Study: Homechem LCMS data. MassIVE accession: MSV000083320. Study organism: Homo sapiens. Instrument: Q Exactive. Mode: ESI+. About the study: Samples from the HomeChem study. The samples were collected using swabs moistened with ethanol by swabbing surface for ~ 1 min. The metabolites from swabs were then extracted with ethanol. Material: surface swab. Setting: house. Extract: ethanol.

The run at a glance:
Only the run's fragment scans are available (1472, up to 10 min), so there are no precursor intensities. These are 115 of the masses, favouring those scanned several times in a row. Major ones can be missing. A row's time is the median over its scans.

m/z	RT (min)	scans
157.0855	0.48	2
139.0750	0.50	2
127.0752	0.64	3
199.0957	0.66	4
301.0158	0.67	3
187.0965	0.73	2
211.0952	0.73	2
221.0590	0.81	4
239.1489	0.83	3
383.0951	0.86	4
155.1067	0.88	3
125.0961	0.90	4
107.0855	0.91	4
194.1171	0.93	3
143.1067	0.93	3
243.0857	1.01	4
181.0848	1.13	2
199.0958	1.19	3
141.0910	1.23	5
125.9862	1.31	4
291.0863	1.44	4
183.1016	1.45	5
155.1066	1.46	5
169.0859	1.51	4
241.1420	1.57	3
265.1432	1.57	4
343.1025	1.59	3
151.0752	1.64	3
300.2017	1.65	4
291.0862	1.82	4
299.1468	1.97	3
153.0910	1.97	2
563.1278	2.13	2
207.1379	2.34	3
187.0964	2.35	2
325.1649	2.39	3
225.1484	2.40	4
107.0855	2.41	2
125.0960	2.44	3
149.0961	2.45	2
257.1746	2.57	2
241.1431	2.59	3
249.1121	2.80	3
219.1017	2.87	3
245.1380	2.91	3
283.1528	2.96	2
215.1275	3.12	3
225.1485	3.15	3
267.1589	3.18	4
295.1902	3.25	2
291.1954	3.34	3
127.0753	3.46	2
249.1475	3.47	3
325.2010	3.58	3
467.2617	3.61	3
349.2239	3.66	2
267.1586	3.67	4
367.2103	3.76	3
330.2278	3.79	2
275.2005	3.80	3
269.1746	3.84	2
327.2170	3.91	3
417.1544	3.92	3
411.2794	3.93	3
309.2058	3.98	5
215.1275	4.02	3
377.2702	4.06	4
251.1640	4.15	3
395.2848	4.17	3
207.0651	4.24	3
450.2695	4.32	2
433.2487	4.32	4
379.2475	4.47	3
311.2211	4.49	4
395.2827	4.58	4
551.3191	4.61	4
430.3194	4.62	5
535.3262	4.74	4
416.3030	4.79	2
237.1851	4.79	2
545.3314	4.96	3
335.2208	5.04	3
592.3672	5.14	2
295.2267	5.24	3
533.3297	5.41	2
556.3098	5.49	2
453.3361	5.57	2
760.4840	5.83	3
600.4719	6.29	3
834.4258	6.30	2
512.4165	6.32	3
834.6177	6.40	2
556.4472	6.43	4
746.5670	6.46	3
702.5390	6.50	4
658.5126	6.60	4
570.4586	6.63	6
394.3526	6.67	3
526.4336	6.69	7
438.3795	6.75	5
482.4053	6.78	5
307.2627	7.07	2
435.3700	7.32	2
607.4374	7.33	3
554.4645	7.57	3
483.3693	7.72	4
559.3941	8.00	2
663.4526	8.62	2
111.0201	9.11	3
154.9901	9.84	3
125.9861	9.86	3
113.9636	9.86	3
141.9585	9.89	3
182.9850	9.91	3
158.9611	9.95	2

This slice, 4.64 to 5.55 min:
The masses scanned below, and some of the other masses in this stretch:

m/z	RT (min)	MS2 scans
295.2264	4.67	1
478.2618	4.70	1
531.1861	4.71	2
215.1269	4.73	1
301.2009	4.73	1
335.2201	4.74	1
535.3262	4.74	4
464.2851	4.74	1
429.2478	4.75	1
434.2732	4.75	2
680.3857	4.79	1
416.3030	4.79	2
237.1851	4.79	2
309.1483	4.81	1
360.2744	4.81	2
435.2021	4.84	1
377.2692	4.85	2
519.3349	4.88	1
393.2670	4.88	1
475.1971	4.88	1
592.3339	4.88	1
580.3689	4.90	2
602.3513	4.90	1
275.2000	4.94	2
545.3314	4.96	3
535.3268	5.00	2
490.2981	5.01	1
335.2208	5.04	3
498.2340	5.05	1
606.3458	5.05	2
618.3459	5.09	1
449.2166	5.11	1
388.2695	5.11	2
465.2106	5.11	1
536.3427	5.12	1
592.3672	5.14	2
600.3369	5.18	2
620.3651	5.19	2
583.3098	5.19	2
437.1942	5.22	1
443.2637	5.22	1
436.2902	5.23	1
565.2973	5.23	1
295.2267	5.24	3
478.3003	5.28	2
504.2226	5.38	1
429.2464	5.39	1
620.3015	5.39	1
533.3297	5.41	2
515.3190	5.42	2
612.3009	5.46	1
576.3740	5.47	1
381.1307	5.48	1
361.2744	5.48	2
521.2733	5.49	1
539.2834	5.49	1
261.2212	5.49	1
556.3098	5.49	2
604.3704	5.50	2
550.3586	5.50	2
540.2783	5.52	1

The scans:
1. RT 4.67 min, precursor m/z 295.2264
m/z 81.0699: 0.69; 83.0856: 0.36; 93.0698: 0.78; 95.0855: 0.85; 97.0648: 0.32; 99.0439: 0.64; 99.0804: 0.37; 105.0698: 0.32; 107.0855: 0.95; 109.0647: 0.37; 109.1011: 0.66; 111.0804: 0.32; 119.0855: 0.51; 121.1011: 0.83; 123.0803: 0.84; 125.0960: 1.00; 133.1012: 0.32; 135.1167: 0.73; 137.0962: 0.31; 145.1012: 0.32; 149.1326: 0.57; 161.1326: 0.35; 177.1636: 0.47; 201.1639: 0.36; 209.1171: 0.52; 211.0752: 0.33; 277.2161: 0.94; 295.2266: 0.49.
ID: Ion formula C18H31O3+; adduct and structure open.
Fragment ions: m/z 81.0699 C6H9+ | m/z 83.0856 C6H11+ | m/z 93.0698 C7H9+ | m/z 95.0855 C7H11+ | m/z 97.0648 C6H9O+ loss of C12H22O2 | m/z 99.0439 C5H7O2+ loss of C13H24O | m/z 99.0804 C6H11O+ loss of C12H20O2 | m/z 105.0698 C8H9+ loss of C10H22O3 | m/z 107.0855 C8H11+ loss of C10H20O3 | m/z 109.0647 C7H9O+ loss of C11H22O2 | m/z 109.1011 C8H13+ loss of C10H18O3 | m/z 111.0804 C7H11O+ loss of C11H20O2 | m/z 119.0855 C9H11+ loss of C9H20O3 | m/z 121.1011 C9H13+ loss of C9H18O3 | m/z 123.0803 C8H11O+ loss of C10H20O2 | m/z 125.0960 C8H13O+ loss of C10H18O2 | m/z 133.1012 C10H13+ loss of C8H18O3 | m/z 135.1167 C10H15+ loss of C8H16O3 | m/z 137.0962 C9H13O+ loss of C9H18O2 | m/z 145.1012 C11H13+ | m/z 149.1326 C11H17+ loss of C7H14O3 | m/z 161.1326 C12H17+ loss of C6H14O3 | m/z 177.1636 C13H21+ loss of C5H10O3 | m/z 201.1639 C15H21+ | m/z 209.1171 C12H17O3+ loss of C6H14 | m/z 277.2161 C18H29O2+ loss of H2O | m/z 295.2266 C18H31O3+ precursor

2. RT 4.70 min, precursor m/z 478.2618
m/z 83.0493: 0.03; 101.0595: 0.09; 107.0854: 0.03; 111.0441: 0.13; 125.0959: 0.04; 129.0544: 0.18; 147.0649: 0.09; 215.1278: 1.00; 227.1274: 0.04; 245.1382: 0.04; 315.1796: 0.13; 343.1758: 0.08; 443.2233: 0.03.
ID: Low-mass fragments fit 147.0649 C6H11O4+, 129.0544 C6H9O3+, 111.0441 C6H7O2+, 101.0595 C5H9O2+. Tentative formulas, best first: C20H41NNaO10+ 0.13. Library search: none.

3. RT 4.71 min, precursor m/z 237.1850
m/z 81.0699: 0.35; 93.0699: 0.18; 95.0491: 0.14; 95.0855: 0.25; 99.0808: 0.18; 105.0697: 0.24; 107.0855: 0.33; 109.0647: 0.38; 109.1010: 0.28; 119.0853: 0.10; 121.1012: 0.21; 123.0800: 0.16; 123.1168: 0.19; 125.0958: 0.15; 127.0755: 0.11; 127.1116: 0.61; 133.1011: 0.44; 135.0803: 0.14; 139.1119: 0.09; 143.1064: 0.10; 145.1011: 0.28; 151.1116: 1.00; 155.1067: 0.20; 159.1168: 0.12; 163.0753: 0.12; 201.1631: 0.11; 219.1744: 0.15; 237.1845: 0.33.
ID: Ion formula C15H25O2+; adduct and structure open.
Fragment ions: m/z 81.0699 C6H9+ loss of C9H16O2 | m/z 93.0699 C7H9+ loss of C8H16O2 | m/z 95.0491 C6H7O+ loss of C9H18O | m/z 95.0855 C7H11+ loss of C8H14O2 | m/z 99.0808 C6H11O+ loss of C9H14O | m/z 105.0697 C8H9+ loss of C7H16O2 | m/z 107.0855 C8H11+ loss of C7H14O2 | m/z 109.0647 C7H9O+ loss of C8H16O | m/z 109.1010 C8H13+ loss of C7H12O2 | m/z 119.0853 C9H11+ loss of C6H14O2 | m/z 121.1012 C9H13+ loss of C6H12O2 | m/z 123.0800 C8H11O+ loss of C7H14O | m/z 123.1168 C9H15+ loss of C6H10O2 | m/z 125.0958 C8H13O+ loss of C7H12O | m/z 127.0755 C7H11O2+ loss of C8H14 | m/z 127.1116 C8H15O+ loss of C7H10O | m/z 133.1011 C10H13+ loss of C5H12O2 | m/z 135.0803 C9H11O+ loss of C6H14O | m/z 139.1119 C9H15O+ loss of C6H10O | m/z 143.1064 C8H15O2+ loss of C7H10 | m/z 151.1116 C10H15O+ loss of C5H10O | m/z 155.1067 C9H15O2+ loss of C6H10 | m/z 159.1168 C12H15+ | m/z 201.1631 C15H21+ loss of 2 H2O | m/z 219.1744 C15H23O+ loss of H2O | m/z 237.1845 C15H25O2+ precursor

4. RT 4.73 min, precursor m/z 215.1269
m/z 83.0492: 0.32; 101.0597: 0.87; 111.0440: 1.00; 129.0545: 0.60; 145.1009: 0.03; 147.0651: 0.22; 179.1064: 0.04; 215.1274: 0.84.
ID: Ion C11H19O4+, likely [M+H]+ of C11H18O4; structure open.
Fragment ions: m/z 83.0492 C5H7O+ loss of C6H12O3 | m/z 101.0597 C5H9O2+ loss of C6H10O2 | m/z 111.0440 C6H7O2+ loss of C5H12O2 | m/z 129.0545 C6H9O3+ loss of C5H10O | m/z 147.0651 C6H11O4+ loss of C5H8 | m/z 179.1064 C11H15O2+ loss of 2 H2O | m/z 215.1274 C11H19O4+ precursor
Chance of each structure for C11H18O4 [M+H]+: 3,3-dimethyl-1,5-dioxacycloundecane-6,11-dione, CC1(C)COC(=O)CCCCC(=O)OC1, p=0.09 | 1,7-dioxacyclotridecane-8,13-dione, O=C1CCCCC(=O)OCCCCCO1, p=0.09 | not listed, p=0.82

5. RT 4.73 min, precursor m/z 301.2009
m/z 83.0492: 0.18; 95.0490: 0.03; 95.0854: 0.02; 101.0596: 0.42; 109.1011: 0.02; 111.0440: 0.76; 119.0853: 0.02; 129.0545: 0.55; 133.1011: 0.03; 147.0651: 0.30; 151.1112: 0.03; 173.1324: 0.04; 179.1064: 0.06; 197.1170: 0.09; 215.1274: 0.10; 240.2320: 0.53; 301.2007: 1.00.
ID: Ion formula C16H29O5+; adduct and structure open.
Fragment ions: m/z 83.0492 C5H7O+ | m/z 101.0596 C5H9O2+ | m/z 111.0440 C6H7O2+ loss of C10H22O3 | m/z 129.0545 C6H9O3+ loss of C10H20O2 | m/z 133.1011 C10H13+ | m/z 147.0651 C6H11O4+ loss of C10H18O | m/z 173.1324 C13H17+ | m/z 197.1170 C11H17O3+ loss of C5H12O2 | m/z 215.1274 C11H19O4+ loss of C5H10O | m/z 301.2007 C16H29O5+ precursor

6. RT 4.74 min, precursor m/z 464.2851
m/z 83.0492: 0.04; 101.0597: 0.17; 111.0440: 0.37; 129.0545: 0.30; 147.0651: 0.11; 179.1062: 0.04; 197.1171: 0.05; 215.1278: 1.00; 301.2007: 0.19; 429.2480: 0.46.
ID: Ion C22H42NO9+, likely [M+NH4]+ of C22H38O9; structure open. Likely class: Carboxylic acids and derivatives.
Fragment ions: m/z 83.0492 C5H7O+ | m/z 101.0597 C5H9O2+ | m/z 111.0440 C6H7O2+ | m/z 129.0545 C6H9O3+ | m/z 147.0651 C6H11O4+ | m/z 197.1171 C11H17O3+ | m/z 215.1278 C11H19O4+ | m/z 301.2007 C16H29O5+ loss of C6H13NO4 | m/z 429.2480 C22H37O8+ loss of H2O + NH3

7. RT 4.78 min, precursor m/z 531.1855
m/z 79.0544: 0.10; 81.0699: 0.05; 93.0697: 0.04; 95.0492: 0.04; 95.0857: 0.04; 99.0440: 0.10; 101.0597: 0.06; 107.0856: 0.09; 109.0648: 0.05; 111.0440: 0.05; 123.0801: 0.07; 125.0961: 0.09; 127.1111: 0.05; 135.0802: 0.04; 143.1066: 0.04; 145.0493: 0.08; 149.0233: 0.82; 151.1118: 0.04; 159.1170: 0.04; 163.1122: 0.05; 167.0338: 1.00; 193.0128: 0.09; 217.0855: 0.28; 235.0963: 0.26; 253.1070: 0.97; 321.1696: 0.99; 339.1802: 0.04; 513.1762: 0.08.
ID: Ion formula probably C27H31O11+.
Fragment ions: m/z 79.0544 C6H7+ | m/z 81.0699 C6H9+ | m/z 93.0697 C7H9+ | m/z 95.0857 C7H11+ | m/z 99.0440 C5H7O2+ | m/z 101.0597 C5H9O2+ | m/z 107.0856 C8H11+ | m/z 109.0648 C7H9O+ | m/z 111.0440 C6H7O2+ | m/z 123.0801 C8H11O+ | m/z 125.0961 C8H13O+ | m/z 127.1111 C8H15O+ | m/z 135.0802 C9H11O+ | m/z 145.0493 C6H9O4+ | m/z 149.0233 C8H5O3+ | m/z 163.1122 C11H15O+ | m/z 167.0338 C8H7O4+ | m/z 193.0128 C9H5O5+ | m/z 217.0855 C13H13O3+ | m/z 235.0963 C13H15O4+ | m/z 253.1070 C13H17O5+ | m/z 321.1696 C18H25O5+ | m/z 513.1762 C27H29O10+ loss of H2O

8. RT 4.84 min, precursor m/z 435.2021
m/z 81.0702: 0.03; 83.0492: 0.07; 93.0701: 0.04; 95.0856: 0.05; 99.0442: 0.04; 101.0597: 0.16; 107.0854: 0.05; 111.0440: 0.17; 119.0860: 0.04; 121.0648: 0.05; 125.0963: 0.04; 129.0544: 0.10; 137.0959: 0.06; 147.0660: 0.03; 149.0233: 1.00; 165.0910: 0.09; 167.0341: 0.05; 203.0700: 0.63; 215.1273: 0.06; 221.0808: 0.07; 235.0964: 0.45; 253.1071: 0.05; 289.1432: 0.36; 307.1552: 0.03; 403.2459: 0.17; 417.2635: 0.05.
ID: Ion formula probably C23H31O8+. This scan alone may not settle the call.
Fragment ions: m/z 83.0492 C5H7O+ | m/z 93.0701 C7H9+ | m/z 95.0856 C7H11+ | m/z 99.0442 C5H7O2+ | m/z 101.0597 C5H9O2+ | m/z 107.0854 C8H11+ | m/z 111.0440 C6H7O2+ | m/z 121.0648 C8H9O+ | m/z 129.0544 C6H9O3+ | m/z 137.0959 C9H13O+ | m/z 149.0233 C8H5O3+ | m/z 165.0910 C10H13O2+ | m/z 167.0341 C8H7O4+ | m/z 203.0700 C12H11O3+ | m/z 215.1273 C11H19O4+ | m/z 221.0808 C12H13O4+ | m/z 235.0964 C13H15O4+ | m/z 253.1071 C13H17O5+ loss of C10H14O3 | m/z 289.1432 C17H21O4+ loss of C6H10O4

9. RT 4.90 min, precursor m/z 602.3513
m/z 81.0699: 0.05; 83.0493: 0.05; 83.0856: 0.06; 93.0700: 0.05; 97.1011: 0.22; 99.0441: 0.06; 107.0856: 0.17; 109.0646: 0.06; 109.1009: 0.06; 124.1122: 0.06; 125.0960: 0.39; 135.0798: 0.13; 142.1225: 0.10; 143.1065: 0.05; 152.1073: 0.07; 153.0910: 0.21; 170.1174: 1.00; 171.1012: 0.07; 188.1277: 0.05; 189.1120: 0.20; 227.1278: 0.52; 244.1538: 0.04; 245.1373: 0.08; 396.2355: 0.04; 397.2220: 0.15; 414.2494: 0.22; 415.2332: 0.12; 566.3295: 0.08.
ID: Ion formula C28H53NNaO11+; adduct and structure open. Another ion of the same compound would help confirm this.
Fragment ions: m/z 81.0699 C6H9+ | m/z 83.0493 C5H7O+ | m/z 83.0856 C6H11+ | m/z 93.0700 C7H9+ | m/z 97.1011 C7H13+ | m/z 99.0441 C5H7O2+ | m/z 107.0856 C8H11+ | m/z 109.0646 C7H9O+ | m/z 109.1009 C8H13+ | m/z 124.1122 C8H14N+ | m/z 125.0960 C8H13O+ | m/z 135.0798 C9H11O+ | m/z 142.1225 C8H16NO+ | m/z 143.1065 C8H15O2+ | m/z 152.1073 C9H14NO+ | m/z 153.0910 C9H13O2+ | m/z 170.1174 C9H16NO2+ | m/z 171.1012 C9H15O3+ | m/z 188.1277 C9H18NO3+ | m/z 189.1120 C9H17O4+ | m/z 227.1278 C12H19O4+ | m/z 244.1538 C12H22NO4+ | m/z 245.1373 C12H21O5+ | m/z 396.2355 C19H35NNaO6+ | m/z 414.2494 C21H36NO7+ | m/z 415.2332 C21H35O8+

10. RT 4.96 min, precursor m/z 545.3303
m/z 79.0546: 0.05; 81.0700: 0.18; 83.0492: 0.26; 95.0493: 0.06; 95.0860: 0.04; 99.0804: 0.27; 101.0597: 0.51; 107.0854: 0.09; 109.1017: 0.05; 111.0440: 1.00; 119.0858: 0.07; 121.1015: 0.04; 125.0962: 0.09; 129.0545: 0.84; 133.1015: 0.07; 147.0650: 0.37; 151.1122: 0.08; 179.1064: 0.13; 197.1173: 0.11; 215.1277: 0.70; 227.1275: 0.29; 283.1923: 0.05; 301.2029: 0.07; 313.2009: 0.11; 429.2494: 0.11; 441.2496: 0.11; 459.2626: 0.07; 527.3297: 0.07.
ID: Low-mass fragments fit 151.1122 C10H15O+, 147.0650 C6H11O4+, 133.1015 C10H13+, 129.0545 C6H9O3+, 125.0962 C8H13O+, 119.0858 C9H11+, 111.0440 C6H7O2+, 107.0854 C8H11+, 101.0597 C5H9O2+, 99.0804 C6H11O+, 95.0493 C6H7O+, 83.0492 C5H7O+, 81.0700 C6H9+, 79.0546 C6H7+. Tentative formulas, best first: C28H49O10+ 0.12. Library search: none.

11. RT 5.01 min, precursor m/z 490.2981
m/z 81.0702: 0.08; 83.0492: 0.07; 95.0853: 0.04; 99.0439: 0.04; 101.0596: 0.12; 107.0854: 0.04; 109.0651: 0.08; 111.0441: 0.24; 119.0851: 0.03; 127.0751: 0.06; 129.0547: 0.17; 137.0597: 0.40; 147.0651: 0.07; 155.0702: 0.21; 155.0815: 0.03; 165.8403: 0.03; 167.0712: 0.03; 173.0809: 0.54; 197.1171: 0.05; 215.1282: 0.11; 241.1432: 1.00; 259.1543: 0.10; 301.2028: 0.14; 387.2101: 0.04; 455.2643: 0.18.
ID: Tentative formulas, best first: C28H44NO4S+ 0.67; C22H45NNaO9+ 0.10. Assuming C28H44NO4S+: fragments: 241.1432 C13H21O4+, 215.1282 C11H19O4+, 197.1171 C11H17O3+, 173.0809 C8H13O4+, 155.0702 C8H11O3+, 147.0651 C6H11O4+, 137.0597 C8H9O2+, 129.0547 C6H9O3+, 127.0751 C7H11O2+, 111.0441 C6H7O2+, 109.0651 C7H9O+, 107.0854 C8H11+, 101.0596 C5H9O2+, 83.0492 C5H7O+, 81.0702 C6H9+. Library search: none.

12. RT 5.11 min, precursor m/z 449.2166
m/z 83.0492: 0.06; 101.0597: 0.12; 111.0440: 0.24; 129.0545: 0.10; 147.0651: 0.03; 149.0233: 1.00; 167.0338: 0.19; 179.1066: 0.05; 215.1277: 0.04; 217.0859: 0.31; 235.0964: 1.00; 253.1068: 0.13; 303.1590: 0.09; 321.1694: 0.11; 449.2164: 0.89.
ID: Ion formula probably C24H33O8+.
Fragment ions: m/z 83.0492 C5H7O+ | m/z 101.0597 C5H9O2+ | m/z 111.0440 C6H7O2+ | m/z 129.0545 C6H9O3+ | m/z 149.0233 C8H5O3+ | m/z 167.0338 C8H7O4+ | m/z 179.1066 C11H15O2+ | m/z 215.1277 C11H19O4+ | m/z 217.0859 C13H13O3+ | m/z 235.0964 C13H15O4+ | m/z 253.1068 C13H17O5+ loss of C11H16O3 | m/z 303.1590 C18H23O4+ loss of C6H10O4 | m/z 321.1694 C18H25O5+ loss of C6H8O3 | m/z 449.2164 C24H33O8+ precursor

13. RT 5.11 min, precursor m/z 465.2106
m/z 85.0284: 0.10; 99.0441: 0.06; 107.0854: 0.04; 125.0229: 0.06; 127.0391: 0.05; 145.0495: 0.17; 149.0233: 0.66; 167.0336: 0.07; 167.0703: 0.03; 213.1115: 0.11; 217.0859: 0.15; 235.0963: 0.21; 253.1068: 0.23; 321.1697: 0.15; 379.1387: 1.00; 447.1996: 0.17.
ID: Mass differences fit H2O to 447.1996. Tentative formulas, best first: C24H33O9+ 0.80. Assuming C24H33O9+: assigned product ions: 447.1996 C24H31O8+, 379.1387 C19H23O8+, 321.1697 C18H25O5+, 253.1068 C13H17O5+, 235.0963 C13H15O4+, 217.0859 C13H13O3+, 213.1115 C11H17O4+, 167.0336 C8H7O4+, 149.0233 C8H5O3+, 145.0495 C6H9O4+, 127.0391 C6H7O3+, 125.0229 C6H5O3+, 99.0441 C5H7O2+, 85.0284 C4H5O2+. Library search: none.

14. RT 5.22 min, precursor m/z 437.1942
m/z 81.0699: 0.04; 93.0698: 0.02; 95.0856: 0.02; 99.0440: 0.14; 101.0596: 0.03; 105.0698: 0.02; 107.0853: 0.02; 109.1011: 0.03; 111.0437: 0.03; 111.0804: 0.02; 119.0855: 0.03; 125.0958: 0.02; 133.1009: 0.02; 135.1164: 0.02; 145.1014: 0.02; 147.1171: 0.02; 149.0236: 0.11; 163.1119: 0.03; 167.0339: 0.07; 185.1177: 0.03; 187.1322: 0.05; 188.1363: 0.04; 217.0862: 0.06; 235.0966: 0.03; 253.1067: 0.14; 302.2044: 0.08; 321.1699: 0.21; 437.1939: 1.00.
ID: Ion C21H34KO7+, likely [M+K]+ of C21H34O7; structure open. This scan alone may not settle the call.
Fragment ions: m/z 81.0699 C6H9+ | m/z 93.0698 C7H9+ | m/z 95.0856 C7H11+ | m/z 99.0440 C5H7O2+ | m/z 101.0596 C5H9O2+ | m/z 105.0698 C8H9+ | m/z 107.0853 C8H11+ | m/z 109.1011 C8H13+ | m/z 111.0437 C6H7O2+ | m/z 111.0804 C7H11O+ | m/z 119.0855 C9H11+ | m/z 125.0958 C8H13O+ | m/z 133.1009 C10H13+ | m/z 135.1164 C10H15+ | m/z 145.1014 C11H13+ | m/z 147.1171 C11H15+ | m/z 149.0236 C8H5O3+ | m/z 163.1119 C11H15O+ | m/z 167.0339 C8H7O4+ | m/z 185.1177 C10H17O3+ | m/z 187.1322 C10H19O3+ | m/z 217.0862 C13H13O3+ | m/z 235.0966 C13H15O4+ | m/z 253.1067 C13H17O5+ loss of C8H17KO2 | m/z 321.1699 C18H25O5+ | m/z 437.1939 C21H34KO7+ precursor

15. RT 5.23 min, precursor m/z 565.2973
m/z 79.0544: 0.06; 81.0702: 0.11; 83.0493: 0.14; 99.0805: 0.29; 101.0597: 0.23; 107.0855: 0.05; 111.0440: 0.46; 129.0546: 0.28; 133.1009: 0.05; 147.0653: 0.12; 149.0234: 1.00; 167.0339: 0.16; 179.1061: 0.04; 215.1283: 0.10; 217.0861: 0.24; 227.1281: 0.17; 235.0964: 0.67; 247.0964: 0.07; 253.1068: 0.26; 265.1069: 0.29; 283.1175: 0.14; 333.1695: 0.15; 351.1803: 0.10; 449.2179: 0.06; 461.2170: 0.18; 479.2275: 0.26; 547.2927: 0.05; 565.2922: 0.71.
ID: Low-mass fragments fit 147.0653 C6H11O4+, 133.1009 C10H13+, 129.0546 C6H9O3+, 111.0440 C6H7O2+, 101.0597 C5H9O2+, 99.0805 C6H11O+, 83.0493 C5H7O+, 81.0702 C6H9+, 79.0544 C6H7+. Tentative formulas, best first: C28H46NaO10+ 0.17. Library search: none.

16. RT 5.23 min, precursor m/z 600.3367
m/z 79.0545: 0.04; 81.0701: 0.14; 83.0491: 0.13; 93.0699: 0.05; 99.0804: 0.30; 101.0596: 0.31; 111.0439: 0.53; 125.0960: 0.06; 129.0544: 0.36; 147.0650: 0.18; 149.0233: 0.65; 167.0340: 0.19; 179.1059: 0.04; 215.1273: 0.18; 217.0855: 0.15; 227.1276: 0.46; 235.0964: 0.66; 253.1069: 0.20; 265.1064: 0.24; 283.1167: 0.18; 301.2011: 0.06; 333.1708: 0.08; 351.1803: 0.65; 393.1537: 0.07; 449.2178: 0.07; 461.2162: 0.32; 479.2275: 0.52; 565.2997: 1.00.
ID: Ion C30H50NO11+, likely [M+NH4]+ of C30H46O11; structure open. Likely class: Benzene and substituted derivatives.
Fragment ions: m/z 79.0545 C6H7+ | m/z 81.0701 C6H9+ | m/z 83.0491 C5H7O+ | m/z 93.0699 C7H9+ | m/z 99.0804 C6H11O+ | m/z 101.0596 C5H9O2+ | m/z 111.0439 C6H7O2+ | m/z 125.0960 C8H13O+ | m/z 129.0544 C6H9O3+ | m/z 147.0650 C6H11O4+ | m/z 149.0233 C8H5O3+ | m/z 167.0340 C8H7O4+ | m/z 179.1059 C11H15O2+ | m/z 215.1273 C11H19O4+ | m/z 217.0855 C13H13O3+ | m/z 227.1276 C12H19O4+ | m/z 235.0964 C13H15O4+ | m/z 253.1069 C13H17O5+ | m/z 265.1064 C14H17O5+ | m/z 283.1167 C14H19O6+ | m/z 301.2011 C16H29O5+ | m/z 351.1803 C19H27O6+ | m/z 565.2997 C30H45O10+ loss of H2O + NH3

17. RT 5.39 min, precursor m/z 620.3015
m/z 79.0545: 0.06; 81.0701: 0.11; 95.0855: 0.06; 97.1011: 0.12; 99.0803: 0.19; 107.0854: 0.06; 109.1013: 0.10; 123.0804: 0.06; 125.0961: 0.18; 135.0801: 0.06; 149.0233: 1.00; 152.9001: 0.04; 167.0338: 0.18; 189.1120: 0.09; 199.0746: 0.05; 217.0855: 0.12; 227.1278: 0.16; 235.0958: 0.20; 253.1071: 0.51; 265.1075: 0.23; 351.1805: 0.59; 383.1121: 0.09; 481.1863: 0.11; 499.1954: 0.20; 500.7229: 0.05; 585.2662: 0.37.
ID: Low-mass fragments fit 135.0801 C9H11O+, 125.0961 C8H13O+, 123.0804 C8H11O+, 109.1013 C8H13+, 107.0854 C8H11+, 99.0803 C6H11O+, 97.1011 C7H13+, 95.0855 C7H11+, 81.0701 C6H9+, 79.0545 C6H7+. No formula scored well. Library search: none.

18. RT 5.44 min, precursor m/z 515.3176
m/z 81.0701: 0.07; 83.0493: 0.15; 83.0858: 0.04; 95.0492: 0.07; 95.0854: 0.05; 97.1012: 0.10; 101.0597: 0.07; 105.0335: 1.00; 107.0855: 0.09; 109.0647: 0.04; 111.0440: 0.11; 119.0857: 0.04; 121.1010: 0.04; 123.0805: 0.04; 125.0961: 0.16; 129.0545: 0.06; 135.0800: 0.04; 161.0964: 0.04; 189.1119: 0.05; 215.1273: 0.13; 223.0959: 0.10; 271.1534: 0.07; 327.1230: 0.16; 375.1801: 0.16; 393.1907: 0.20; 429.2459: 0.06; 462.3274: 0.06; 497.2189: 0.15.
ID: Low-mass fragments fit 129.0545 C6H9O3+, 125.0961 C8H13O+, 111.0440 C6H7O2+, 107.0855 C8H11+, 101.0597 C5H9O2+, 97.1012 C7H13+, 95.0854 C7H11+, 95.0492 C6H7O+, 83.0493 C5H7O+, 81.0701 C6H9+. No formula scored well. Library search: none.

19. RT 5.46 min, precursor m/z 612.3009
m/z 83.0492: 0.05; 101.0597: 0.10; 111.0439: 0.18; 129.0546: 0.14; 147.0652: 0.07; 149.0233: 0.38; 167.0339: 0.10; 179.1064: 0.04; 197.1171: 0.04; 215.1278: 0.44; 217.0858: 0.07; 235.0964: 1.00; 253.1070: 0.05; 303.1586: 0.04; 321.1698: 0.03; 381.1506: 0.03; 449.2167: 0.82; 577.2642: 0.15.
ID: Ion formula probably C30H46NO12+.
Fragment ions: m/z 83.0492 C5H7O+ | m/z 101.0597 C5H9O2+ | m/z 111.0439 C6H7O2+ | m/z 129.0546 C6H9O3+ | m/z 147.0652 C6H11O4+ | m/z 149.0233 C8H5O3+ | m/z 167.0339 C8H7O4+ | m/z 179.1064 C11H15O2+ | m/z 197.1171 C11H17O3+ | m/z 215.1278 C11H19O4+ | m/z 217.0858 C13H13O3+ | m/z 235.0964 C13H15O4+ | m/z 253.1070 C13H17O5+ | m/z 303.1586 C18H23O4+ | m/z 449.2167 C24H33O8+ loss of C6H13NO4 | m/z 577.2642 C30H41O11+ loss of H2O + NH3

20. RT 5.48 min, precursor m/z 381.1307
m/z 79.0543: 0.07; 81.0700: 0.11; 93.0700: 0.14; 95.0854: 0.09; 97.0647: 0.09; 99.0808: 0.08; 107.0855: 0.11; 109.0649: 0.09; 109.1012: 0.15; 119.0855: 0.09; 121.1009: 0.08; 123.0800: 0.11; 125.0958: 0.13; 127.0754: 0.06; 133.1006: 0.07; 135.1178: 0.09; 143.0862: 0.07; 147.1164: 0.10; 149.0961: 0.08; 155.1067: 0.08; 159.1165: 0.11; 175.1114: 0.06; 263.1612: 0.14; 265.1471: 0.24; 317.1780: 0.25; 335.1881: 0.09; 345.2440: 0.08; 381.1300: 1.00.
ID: Ion formula probably C20H22NaO6+.
Fragment ions: m/z 79.0543 C6H7+ | m/z 81.0700 C6H9+ | m/z 93.0700 C7H9+ | m/z 95.0854 C7H11+ | m/z 97.0647 C6H9O+ | m/z 99.0808 C6H11O+ | m/z 107.0855 C8H11+ | m/z 109.0649 C7H9O+ | m/z 109.1012 C8H13+ | m/z 119.0855 C9H11+ | m/z 121.1009 C9H13+ | m/z 123.0800 C8H11O+ | m/z 125.0958 C8H13O+ | m/z 127.0754 C7H11O2+ | m/z 133.1006 C10H13+ | m/z 143.0862 C11H11+ | m/z 147.1164 C11H15+ | m/z 149.0961 C10H13O+ | m/z 155.1067 C9H15O2+ | m/z 159.1165 C12H15+ | m/z 175.1114 C12H15O+ | m/z 381.1300 C20H22NaO6+ precursor

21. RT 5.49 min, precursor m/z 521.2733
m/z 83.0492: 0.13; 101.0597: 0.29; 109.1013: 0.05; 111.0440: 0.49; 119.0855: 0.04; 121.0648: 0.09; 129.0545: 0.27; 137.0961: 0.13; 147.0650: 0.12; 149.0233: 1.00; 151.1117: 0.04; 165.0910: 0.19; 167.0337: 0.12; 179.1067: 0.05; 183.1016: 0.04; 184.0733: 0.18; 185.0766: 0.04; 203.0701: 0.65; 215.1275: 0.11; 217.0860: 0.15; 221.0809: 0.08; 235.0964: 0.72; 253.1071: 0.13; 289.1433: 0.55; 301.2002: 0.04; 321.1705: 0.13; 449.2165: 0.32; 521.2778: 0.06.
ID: Tentative formulas, best first: C28H41O9+ 0.73. Assuming C28H41O9+: peaks explained: 449.2165 C24H33O8+, 321.1705 C18H25O5+, 289.1433 C17H21O4+, 253.1071 C13H17O5+, 235.0964 C13H15O4+, 221.0809 C12H13O4+, 217.0860 C13H13O3+, 215.1275 C11H19O4+, 203.0701 C12H11O3+, 183.1016 C10H15O3+, 179.1067 C11H15O2+, 167.0337 C8H7O4+, 165.0910 C10H13O2+, 149.0233 C8H5O3+, 147.0650 C6H11O4+, 137.0961 C9H13O+, 129.0545 C6H9O3+, 121.0648 C8H9O+, 119.0855 C9H11+, 111.0440 C6H7O2+, 109.1013 C8H13+, 101.0597 C5H9O2+, 83.0492 C5H7O+. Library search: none.

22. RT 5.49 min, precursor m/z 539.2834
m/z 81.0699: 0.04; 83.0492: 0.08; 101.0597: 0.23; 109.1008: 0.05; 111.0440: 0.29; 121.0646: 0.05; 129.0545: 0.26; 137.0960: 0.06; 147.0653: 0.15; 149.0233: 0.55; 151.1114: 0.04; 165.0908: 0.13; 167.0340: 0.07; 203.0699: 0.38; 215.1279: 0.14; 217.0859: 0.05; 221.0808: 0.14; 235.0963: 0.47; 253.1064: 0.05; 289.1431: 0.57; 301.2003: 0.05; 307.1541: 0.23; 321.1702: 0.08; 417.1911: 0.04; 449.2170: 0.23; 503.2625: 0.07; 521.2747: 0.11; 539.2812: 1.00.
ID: Mass differences fit 2 H2O to 503.2625. Tentative formulas, best first: C28H43O10+ 0.66. Assuming C28H43O10+: assigned product ions: 521.2747 C28H41O9+, 503.2625 C28H39O8+, 449.2170 C24H33O8+, 321.1702 C18H25O5+, 307.1541 C17H23O5+, 301.2003 C16H29O5+, 289.1431 C17H21O4+, 253.1064 C13H17O5+, 235.0963 C13H15O4+, 221.0808 C12H13O4+, 217.0859 C13H13O3+, 215.1279 C11H19O4+, 203.0699 C12H11O3+, 167.0340 C8H7O4+, 165.0908 C10H13O2+, 151.1114 C10H15O+, 149.0233 C8H5O3+, 147.0653 C6H11O4+, 137.0960 C9H13O+, 129.0545 C6H9O3+, 121.0646 C8H9O+, 111.0440 C6H7O2+, 109.1008 C8H13+, 101.0597 C5H9O2+, 83.0492 C5H7O+, 81.0699 C6H9+. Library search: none.

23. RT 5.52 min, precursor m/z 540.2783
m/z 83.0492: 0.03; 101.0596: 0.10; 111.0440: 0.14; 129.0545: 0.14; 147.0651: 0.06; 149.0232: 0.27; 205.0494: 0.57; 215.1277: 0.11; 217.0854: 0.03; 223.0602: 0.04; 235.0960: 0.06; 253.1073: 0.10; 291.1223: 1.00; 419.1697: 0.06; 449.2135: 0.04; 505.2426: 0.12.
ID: Low-mass fragments fit 147.0651 C6H11O4+, 129.0545 C6H9O3+, 111.0440 C6H7O2+, 101.0596 C5H9O2+. Tentative formulas, best first: C25H43NNaO10+ 0.18; C31H42NO5S+ 0.16. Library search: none.

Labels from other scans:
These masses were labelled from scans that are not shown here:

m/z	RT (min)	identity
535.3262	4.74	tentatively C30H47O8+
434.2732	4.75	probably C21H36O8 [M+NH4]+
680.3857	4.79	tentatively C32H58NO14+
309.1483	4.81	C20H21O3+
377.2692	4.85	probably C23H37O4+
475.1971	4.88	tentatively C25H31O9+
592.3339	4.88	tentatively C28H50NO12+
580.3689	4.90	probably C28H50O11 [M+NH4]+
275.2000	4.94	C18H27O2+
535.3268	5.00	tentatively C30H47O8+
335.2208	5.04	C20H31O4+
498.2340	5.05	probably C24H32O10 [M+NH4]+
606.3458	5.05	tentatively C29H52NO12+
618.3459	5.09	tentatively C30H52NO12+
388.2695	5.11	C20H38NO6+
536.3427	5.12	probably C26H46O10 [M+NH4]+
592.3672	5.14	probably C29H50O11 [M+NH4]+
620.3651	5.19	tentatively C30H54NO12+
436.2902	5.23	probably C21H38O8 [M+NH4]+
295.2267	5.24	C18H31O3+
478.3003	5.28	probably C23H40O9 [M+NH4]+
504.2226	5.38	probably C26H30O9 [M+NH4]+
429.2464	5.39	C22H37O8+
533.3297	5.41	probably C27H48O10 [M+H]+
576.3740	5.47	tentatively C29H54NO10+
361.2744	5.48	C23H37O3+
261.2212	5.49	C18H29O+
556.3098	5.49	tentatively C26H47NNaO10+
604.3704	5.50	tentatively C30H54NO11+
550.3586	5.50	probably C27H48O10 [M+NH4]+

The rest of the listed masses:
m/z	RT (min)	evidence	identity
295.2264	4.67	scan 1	C18H31O3+
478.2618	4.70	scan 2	unknown
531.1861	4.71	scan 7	tentatively C27H31O11+
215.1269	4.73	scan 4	probably C11H18O4 [M+H]+
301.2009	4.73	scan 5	C16H29O5+
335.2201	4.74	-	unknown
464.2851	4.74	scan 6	probably C22H38O9 [M+NH4]+
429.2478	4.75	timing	probably [2M+H]+ of the molecule that gives 215.1269 (C11H18O4)
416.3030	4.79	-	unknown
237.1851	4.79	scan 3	C15H25O2+
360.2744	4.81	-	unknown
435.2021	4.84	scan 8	tentatively C23H31O8+
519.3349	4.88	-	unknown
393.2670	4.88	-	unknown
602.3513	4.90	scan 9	probably C28H53NNaO11+
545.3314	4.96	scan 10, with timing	probably [M+H-H2O]+ of the molecule that gives 580.3689 (C28H50O11)
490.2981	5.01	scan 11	unknown
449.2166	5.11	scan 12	tentatively C24H33O8+
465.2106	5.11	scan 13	unknown
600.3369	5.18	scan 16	probably C30H46O11 [M+NH4]+
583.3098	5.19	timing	probably [M+H]+ of the molecule that gives 600.3369 (C30H46O11)
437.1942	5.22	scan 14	probably C21H34O7 [M+K]+
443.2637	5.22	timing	probably [M+H-H2O]+ of the molecule that gives 478.3003 (C23H40O9)
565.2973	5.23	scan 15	unknown
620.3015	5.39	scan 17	unknown
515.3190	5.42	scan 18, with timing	probably [M+H-H2O]+ of the molecule that gives 533.3297 (C27H48O10)
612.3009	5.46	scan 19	tentatively C30H46NO12+
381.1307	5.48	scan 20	tentatively C20H22NaO6+
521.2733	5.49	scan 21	unknown
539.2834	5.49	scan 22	unknown
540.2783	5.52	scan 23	unknown

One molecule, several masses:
- At 4.73 min, 2 masses probably come from one molecule, C11H18O4: 215.1269 [M+H]+ and 429.2478 [2M+H]+.
- At 4.90 min, 2 masses probably come from one molecule, C28H50O11: 580.3689 [M+NH4]+ and 545.3314 [M+H-H2O]+.
- At 5.18 min, 2 masses probably come from one molecule, C30H46O11: 600.3369 [M+NH4]+ and 583.3098 [M+H]+.
- At 5.28 min, 2 masses probably come from one molecule, C23H40O9: 478.3003 [M+NH4]+ and 443.2637 [M+H-H2O]+.
- At 5.41 min, 2 masses probably come from one molecule, C27H48O10: 533.3297 [M+H]+ and 515.3190 [M+H-H2O]+.